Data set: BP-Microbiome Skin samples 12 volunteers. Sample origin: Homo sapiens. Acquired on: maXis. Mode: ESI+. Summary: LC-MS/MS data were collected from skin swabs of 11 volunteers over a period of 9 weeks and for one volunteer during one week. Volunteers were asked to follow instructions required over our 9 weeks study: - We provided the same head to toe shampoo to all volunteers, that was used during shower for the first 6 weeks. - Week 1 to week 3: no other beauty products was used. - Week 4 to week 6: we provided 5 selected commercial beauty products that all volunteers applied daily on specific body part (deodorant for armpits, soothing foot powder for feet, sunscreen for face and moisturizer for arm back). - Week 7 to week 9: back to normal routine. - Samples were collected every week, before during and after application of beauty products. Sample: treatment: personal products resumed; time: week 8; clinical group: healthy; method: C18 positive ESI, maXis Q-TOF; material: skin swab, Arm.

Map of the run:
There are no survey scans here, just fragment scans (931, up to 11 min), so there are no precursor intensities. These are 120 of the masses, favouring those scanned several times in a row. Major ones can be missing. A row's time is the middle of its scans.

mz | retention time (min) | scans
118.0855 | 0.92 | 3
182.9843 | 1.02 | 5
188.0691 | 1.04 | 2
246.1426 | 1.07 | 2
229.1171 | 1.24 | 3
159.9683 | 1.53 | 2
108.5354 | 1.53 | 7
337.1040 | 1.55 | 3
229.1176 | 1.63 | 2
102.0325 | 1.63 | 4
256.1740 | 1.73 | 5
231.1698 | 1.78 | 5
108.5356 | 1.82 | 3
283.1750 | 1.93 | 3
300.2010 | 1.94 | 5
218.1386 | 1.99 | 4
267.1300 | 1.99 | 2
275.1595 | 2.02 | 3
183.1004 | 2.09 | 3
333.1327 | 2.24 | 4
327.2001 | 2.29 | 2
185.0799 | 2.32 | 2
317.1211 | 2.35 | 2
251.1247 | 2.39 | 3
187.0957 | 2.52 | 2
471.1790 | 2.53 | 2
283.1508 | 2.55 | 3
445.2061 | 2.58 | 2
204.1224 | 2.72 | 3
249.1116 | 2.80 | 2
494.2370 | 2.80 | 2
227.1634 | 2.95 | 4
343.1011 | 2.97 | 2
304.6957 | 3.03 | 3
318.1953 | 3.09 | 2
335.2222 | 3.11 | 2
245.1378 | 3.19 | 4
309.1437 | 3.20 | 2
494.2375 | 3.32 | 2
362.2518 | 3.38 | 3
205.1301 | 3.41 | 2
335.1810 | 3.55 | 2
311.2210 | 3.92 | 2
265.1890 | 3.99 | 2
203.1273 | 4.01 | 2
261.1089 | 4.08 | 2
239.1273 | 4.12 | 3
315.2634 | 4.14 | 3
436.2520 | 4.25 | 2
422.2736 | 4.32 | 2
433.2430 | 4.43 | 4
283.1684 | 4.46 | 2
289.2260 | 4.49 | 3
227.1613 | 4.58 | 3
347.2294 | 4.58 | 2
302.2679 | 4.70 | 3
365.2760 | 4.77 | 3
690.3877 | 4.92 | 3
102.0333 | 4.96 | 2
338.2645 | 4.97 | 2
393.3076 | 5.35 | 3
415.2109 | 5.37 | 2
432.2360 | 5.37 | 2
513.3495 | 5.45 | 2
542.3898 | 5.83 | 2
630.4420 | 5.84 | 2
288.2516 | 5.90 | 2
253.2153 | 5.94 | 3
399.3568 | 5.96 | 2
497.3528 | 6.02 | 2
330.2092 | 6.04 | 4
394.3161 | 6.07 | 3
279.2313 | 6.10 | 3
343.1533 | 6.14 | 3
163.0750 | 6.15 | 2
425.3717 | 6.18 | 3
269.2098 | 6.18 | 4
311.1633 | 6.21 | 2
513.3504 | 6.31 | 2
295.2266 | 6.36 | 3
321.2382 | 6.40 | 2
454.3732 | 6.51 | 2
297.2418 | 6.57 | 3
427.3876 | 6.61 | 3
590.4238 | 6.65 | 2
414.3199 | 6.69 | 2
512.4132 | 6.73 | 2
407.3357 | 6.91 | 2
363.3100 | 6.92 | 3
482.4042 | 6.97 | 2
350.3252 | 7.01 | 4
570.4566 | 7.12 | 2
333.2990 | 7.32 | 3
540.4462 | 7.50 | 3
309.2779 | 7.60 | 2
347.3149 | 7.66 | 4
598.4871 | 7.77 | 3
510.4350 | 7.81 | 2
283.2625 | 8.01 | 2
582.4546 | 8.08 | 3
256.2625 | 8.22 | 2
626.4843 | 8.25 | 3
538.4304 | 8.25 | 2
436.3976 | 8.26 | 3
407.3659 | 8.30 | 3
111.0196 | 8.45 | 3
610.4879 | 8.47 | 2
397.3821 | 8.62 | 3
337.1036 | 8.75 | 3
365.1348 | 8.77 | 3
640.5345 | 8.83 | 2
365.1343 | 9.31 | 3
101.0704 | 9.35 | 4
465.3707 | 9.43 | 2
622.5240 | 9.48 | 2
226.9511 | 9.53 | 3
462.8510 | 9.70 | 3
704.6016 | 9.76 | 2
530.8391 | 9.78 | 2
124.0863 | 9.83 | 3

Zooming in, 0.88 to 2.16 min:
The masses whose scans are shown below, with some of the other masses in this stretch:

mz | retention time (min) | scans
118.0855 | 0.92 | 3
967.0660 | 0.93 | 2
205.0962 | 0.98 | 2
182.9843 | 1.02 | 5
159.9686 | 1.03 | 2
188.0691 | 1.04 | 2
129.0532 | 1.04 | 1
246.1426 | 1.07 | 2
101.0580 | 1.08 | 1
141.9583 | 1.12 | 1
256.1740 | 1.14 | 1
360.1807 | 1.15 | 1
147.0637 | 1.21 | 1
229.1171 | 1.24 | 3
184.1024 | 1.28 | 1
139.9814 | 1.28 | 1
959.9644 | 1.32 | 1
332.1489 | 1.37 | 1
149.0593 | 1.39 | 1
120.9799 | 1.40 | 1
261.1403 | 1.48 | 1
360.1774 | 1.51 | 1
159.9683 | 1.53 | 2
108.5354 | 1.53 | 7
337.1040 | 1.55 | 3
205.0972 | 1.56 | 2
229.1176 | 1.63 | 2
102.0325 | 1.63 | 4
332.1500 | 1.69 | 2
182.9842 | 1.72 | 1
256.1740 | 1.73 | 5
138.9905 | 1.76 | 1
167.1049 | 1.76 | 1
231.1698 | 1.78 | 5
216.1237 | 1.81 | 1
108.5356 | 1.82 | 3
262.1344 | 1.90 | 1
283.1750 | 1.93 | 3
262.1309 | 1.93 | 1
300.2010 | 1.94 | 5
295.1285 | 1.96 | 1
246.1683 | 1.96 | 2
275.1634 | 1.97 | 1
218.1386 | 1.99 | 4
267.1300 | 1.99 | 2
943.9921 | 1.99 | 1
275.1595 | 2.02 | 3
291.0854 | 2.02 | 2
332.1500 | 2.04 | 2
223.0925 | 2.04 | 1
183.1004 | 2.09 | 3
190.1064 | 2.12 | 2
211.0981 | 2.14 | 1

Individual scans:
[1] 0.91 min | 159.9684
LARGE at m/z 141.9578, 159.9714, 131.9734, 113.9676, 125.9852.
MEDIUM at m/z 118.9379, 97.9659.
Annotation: Reads as inorganic or metal-containing ion. Confidence 0.80.

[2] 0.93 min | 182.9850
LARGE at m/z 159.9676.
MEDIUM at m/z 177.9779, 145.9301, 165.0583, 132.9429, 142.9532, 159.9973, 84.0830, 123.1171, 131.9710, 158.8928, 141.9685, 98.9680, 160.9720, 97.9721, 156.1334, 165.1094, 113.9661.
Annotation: Reads as inorganic or metal-containing ion. A better scan would help confirm this. Confidence 0.78.

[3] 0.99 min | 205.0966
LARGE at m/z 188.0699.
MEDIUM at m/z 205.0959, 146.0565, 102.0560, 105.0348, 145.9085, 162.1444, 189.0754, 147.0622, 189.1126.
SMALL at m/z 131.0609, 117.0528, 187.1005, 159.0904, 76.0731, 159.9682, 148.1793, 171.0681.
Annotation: Ion C11H13N2O2+, likely [M+H]+ of C11H12N2O2; structure open. Confidence 0.77.
Assigned peaks:
  102.0560: C4H8NO2+ (loss of C7H5N)
  105.0348: C7H5O+ (loss of C4H8N2O)
  131.0609: C8H7N2+ (loss of C3H6O2)
  159.0904: C10H11N2+ (loss of CH2O2)
  188.0699: C11H10NO2+ (loss of NH3)
  205.0959: C11H13N2O2+ (precursor)
Possible structures for C11H12N2O2 [M+H]+ (probability):
  0.24 Tryptophan, NC(Cc1c[nH]c2ccccc12)C(=O)O
  0.76 other

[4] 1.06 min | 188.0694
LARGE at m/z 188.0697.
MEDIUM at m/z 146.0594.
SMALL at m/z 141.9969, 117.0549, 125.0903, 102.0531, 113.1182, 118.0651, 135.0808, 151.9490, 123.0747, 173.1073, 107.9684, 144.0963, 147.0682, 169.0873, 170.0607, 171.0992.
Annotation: Comes out with scan 3, and the two masses fit one molecule, C11H12N2O2, as [M+H]+ there and [M+H-NH3]+ here. So this ion is probably C11H10NO2+.

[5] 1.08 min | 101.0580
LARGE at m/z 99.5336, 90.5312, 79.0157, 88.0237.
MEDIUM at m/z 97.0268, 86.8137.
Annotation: Best ion formula, uncertain: C5H9O2+. Much of the strong signal is not assigned to this ion.

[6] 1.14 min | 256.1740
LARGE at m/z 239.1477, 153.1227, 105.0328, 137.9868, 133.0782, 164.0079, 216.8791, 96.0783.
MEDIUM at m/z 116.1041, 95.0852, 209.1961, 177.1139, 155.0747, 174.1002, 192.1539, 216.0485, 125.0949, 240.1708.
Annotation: Composition C10H26NO6+; not identified further. A better scan would help confirm this. Much of the strong signal is not assigned to this ion.

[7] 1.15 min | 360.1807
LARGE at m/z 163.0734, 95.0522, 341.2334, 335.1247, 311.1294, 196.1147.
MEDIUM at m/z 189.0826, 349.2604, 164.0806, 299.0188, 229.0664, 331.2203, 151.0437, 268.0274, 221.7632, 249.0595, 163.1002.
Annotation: Best ion formula, uncertain: C20H26NO5+. A better scan would help confirm this. Much of the strong signal is not assigned to this ion.

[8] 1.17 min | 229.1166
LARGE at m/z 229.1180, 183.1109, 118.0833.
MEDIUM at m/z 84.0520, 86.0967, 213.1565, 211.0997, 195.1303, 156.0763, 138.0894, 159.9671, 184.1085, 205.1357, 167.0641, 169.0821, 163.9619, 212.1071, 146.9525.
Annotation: Best ion formula, uncertain: C10H17N2O4+. A better scan would help confirm this.

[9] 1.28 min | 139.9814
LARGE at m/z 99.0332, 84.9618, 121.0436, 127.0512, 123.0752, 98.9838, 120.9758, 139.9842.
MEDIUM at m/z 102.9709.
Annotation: Reads as inorganic or metal-containing ion. A better scan would help confirm this. Confidence 0.75.

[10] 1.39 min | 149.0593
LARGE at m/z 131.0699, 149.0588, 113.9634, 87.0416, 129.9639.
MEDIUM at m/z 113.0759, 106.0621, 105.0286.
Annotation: Best ion formula, uncertain: C9H9O2+. A better scan would help confirm this. Much of the strong signal is not assigned to this ion.

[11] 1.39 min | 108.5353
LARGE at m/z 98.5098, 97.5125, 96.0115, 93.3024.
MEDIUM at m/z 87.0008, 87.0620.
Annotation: Reads as inorganic or metal-containing ion. A better scan would help confirm this. Confidence 0.73.

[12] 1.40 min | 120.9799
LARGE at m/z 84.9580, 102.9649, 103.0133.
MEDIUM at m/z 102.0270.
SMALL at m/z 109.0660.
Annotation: Precursor loses 2 H2O to 84.9580. No confident formula. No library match.

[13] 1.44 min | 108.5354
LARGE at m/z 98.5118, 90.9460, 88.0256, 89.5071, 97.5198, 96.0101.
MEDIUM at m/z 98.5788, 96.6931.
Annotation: Reads as inorganic or metal-containing ion. A better scan would help confirm this. Confidence 0.78.

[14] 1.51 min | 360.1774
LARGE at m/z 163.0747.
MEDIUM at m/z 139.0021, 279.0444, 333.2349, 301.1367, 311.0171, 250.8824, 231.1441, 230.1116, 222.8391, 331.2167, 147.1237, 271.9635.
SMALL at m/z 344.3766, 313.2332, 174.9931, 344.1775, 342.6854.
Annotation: Best ion formula, uncertain: C20H26NO5+. A better scan would help confirm this. Much of the strong signal is not assigned to this ion.

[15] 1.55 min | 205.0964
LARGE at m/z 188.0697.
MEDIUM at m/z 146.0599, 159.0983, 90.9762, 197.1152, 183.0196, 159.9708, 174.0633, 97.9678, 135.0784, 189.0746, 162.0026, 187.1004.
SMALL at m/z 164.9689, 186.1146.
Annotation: Ion C11H13N2O2+, likely [M+H]+ of C11H12N2O2; structure open. Much of the strong signal is not assigned to this ion.

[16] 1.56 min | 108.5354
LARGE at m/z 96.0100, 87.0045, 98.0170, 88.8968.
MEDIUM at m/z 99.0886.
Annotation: Reads as inorganic or metal-containing ion. A better scan would help confirm this. Confidence 0.65.

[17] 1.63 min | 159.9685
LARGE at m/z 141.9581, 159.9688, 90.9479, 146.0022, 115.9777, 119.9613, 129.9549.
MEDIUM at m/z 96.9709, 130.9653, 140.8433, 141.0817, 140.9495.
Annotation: Best ion formula, uncertain: C4H2NO4S+. A better scan would help confirm this.

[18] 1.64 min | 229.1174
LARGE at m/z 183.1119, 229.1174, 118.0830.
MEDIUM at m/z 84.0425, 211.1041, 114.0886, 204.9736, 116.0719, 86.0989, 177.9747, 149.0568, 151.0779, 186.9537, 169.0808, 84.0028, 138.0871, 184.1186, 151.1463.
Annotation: Tentatively Pyroglutamylvaline, CC(C)C(NC(=O)C1CCC(=O)N1)C(=O)O or a related isomer (C10H16N2O4, [M+H]+).

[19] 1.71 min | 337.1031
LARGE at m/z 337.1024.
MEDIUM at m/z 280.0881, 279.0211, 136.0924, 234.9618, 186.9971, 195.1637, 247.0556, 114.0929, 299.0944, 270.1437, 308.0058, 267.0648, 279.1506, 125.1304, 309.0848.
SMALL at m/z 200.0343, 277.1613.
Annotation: Best ion formula, uncertain: C18H18NaO5+. Another ion of the same compound would help confirm this. Much of the strong signal is not assigned to this ion.

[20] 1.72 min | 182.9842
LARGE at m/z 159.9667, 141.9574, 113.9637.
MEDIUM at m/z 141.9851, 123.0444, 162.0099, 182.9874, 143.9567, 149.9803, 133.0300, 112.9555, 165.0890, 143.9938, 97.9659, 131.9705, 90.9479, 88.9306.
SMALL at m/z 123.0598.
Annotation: Reads as inorganic or metal-containing ion. Confidence 0.80.

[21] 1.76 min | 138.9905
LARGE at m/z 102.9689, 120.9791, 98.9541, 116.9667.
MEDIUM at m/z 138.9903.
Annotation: Reads as inorganic or metal-containing ion. Confidence 0.80.

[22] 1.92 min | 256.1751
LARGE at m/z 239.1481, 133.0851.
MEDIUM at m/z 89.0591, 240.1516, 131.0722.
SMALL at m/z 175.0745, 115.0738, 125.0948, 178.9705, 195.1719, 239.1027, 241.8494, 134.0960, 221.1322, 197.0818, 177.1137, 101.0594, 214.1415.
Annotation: [M+NH4]+ of C10H22O6, probably pentaethylene glycol, OCCOCCOCCOCCOCCO. Confidence 0.84.
Assigned peaks:
  89.0591: C4H9O2+
  101.0594: C5H9O2+
  115.0738: C6H11O2+
  125.0948: C8H13O+
  133.0851: C6H13O3+
  239.1481: C10H23O6+ (loss of NH3)
Possible structures for C10H22O6 [M+NH4]+ (probability):
  0.84 pentaethylene glycol, OCCOCCOCCOCCOCCO
  0.16 other

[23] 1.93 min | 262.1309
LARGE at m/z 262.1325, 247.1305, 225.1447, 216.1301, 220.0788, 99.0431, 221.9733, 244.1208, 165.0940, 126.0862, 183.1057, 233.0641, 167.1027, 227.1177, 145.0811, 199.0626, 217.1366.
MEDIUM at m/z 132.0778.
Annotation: Precursor loses H2O to 244.1208. No confident formula. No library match.

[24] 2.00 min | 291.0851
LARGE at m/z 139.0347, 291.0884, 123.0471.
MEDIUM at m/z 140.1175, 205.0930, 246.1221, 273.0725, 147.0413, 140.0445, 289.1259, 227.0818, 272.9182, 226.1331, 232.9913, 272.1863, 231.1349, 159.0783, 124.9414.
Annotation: Ion C15H15O6+, likely [M+H]+ of C15H14O6; structure open. Much of the strong signal is not assigned to this ion.

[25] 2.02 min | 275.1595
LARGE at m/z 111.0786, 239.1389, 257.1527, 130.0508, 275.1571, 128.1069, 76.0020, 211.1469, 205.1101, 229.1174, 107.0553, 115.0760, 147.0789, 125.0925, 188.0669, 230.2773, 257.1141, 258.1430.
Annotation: Precursor loses 2 H2O to 239.1389, C2H6O to 229.1174. No confident formula. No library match.

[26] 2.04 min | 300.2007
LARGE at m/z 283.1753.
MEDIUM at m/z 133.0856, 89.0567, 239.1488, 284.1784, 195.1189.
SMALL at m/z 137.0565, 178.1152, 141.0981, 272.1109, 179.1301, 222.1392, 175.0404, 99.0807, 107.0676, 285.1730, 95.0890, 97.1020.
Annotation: [M+NH4]+ of C12H26O7, probably Hexaethylene glycol, OCCOCCOCCOCCOCCOCCO. Confidence 0.86. Class: Organooxygen compounds. A better scan would help confirm this.
Assigned peaks:
  97.1020: C7H13+
  99.0807: C6H11O+
  133.0856: C6H13O3+
  239.1488: C10H23O6+ (loss of C2H7NO)
  283.1753: C12H27O7+ (loss of NH3)
Possible structures for C12H26O7 [M+NH4]+ (probability):
  0.86 Hexaethylene glycol, OCCOCCOCCOCCOCCOCCO
  0.14 other

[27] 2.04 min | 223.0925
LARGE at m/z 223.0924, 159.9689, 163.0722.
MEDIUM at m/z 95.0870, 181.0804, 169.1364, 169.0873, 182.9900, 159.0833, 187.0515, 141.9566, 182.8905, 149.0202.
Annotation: Precursor loses C2H2O to 181.0804, C2H4O2 to 163.0722. No confident formula. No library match.

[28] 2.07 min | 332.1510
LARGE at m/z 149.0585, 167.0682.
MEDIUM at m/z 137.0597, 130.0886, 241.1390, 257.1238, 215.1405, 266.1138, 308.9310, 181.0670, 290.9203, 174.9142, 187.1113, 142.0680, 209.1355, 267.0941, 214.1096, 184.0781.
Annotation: Best ion formula, uncertain: C18H22NO5+. Much of the strong signal is not assigned to this ion.

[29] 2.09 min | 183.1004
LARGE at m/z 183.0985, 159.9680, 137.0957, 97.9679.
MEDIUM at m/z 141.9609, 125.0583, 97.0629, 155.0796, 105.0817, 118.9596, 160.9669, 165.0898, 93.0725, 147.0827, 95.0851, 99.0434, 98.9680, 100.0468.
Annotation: Precursor loses H2O to 165.0898, CH2O2 to 137.0957. No confident formula. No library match.

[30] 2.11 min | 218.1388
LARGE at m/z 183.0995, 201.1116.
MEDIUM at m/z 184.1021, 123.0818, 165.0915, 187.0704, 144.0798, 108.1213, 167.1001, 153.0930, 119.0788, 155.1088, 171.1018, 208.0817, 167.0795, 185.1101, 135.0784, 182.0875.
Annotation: Composition C10H20NO4+; not identified further.

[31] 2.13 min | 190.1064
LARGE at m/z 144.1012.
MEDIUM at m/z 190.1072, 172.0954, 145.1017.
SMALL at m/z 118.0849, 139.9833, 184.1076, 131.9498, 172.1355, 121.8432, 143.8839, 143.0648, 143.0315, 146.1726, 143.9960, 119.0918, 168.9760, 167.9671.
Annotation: Composition C8H16NO4+; not identified further. Confidence 0.98. Class: Carboxylic acids and derivatives. A better scan would help confirm this.
Assigned peaks:
  118.0849: C5H12NO2+ (loss of C3H4O2)
  144.1012: C7H14NO2+ (loss of CH2O2)
  172.0954: C8H14NO3+ (loss of H2O)
  190.1072: C8H16NO4+ (precursor)

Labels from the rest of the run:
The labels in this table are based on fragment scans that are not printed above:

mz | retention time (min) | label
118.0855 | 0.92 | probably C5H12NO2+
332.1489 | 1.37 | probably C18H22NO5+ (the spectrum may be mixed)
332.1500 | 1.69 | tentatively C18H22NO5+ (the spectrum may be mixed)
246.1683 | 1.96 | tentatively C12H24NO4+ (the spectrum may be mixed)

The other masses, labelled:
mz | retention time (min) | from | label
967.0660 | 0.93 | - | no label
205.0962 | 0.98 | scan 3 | probably C11H12N2O2 [M+H]+
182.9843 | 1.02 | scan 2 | probably an inorganic or metal-containing ion
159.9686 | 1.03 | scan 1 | probably an inorganic or metal-containing ion
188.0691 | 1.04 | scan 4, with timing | probably [M+H-NH3]+ of the molecule that gives 205.0962 (C11H12N2O2)
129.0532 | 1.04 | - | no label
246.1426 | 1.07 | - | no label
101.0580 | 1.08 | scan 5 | tentatively C5H9O2+ (the spectrum may be mixed)
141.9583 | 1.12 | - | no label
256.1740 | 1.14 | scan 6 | probably C10H26NO6+ (the spectrum may be mixed)
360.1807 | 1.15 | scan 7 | tentatively C20H26NO5+ (the spectrum may be mixed)
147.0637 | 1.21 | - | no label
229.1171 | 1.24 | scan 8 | tentatively C10H17N2O4+
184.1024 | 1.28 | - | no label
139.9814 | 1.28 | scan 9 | probably an inorganic or metal-containing ion
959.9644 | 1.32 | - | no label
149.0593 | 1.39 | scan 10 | tentatively C9H9O2+ (the spectrum may be mixed)
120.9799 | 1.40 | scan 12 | no label
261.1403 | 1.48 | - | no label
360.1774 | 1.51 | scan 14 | tentatively C20H26NO5+ (the spectrum may be mixed)
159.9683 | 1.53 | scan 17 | tentatively C4H2NO4S+
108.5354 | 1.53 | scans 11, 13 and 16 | probably an inorganic or metal-containing ion
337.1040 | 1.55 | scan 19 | tentatively C18H18NaO5+ (the spectrum may be mixed)
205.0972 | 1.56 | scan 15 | probably C11H12N2O2 [M+H]+ (the spectrum may be mixed)
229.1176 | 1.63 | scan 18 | tentatively Pyroglutamylvaline or an isomer, C10H16N2O4 [M+H]+
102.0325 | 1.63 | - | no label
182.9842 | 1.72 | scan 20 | probably an inorganic or metal-containing ion
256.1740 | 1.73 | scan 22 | likely pentaethylene glycol, C10H22O6 [M+NH4]+, usually a lab contaminant
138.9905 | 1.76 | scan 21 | probably an inorganic or metal-containing ion
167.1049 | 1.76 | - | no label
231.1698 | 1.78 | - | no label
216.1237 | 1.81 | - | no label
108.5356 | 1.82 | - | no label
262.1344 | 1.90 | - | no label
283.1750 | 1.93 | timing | probably [M+H]+ of the molecule that gives 300.2010 (likely Hexaethylene glycol), usually a lab contaminant
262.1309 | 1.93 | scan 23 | no label
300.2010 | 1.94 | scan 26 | likely Hexaethylene glycol, C12H26O7 [M+NH4]+, usually a lab contaminant
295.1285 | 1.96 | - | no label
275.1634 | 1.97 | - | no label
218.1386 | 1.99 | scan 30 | probably C10H20NO4+
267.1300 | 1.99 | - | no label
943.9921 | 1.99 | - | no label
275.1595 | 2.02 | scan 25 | no label
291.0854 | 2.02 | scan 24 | probably C15H14O6 [M+H]+ (the spectrum may be mixed)
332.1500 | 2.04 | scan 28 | tentatively C18H22NO5+ (the spectrum may be mixed)
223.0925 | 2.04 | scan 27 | no label
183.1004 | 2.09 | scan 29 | no label
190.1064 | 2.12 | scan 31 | probably C8H16NO4+
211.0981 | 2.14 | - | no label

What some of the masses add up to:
- At 0.98 min, 2 masses probably come from one molecule, C11H12N2O2: 205.0962 [M+H]+ and 188.0691 [M+H-NH3]+.
- At 1.94 min, 2 masses probably come from one molecule, likely Hexaethylene glycol (C12H26O7), usually a lab contaminant: 300.2010 [M+NH4]+ and 283.1750 [M+H]+.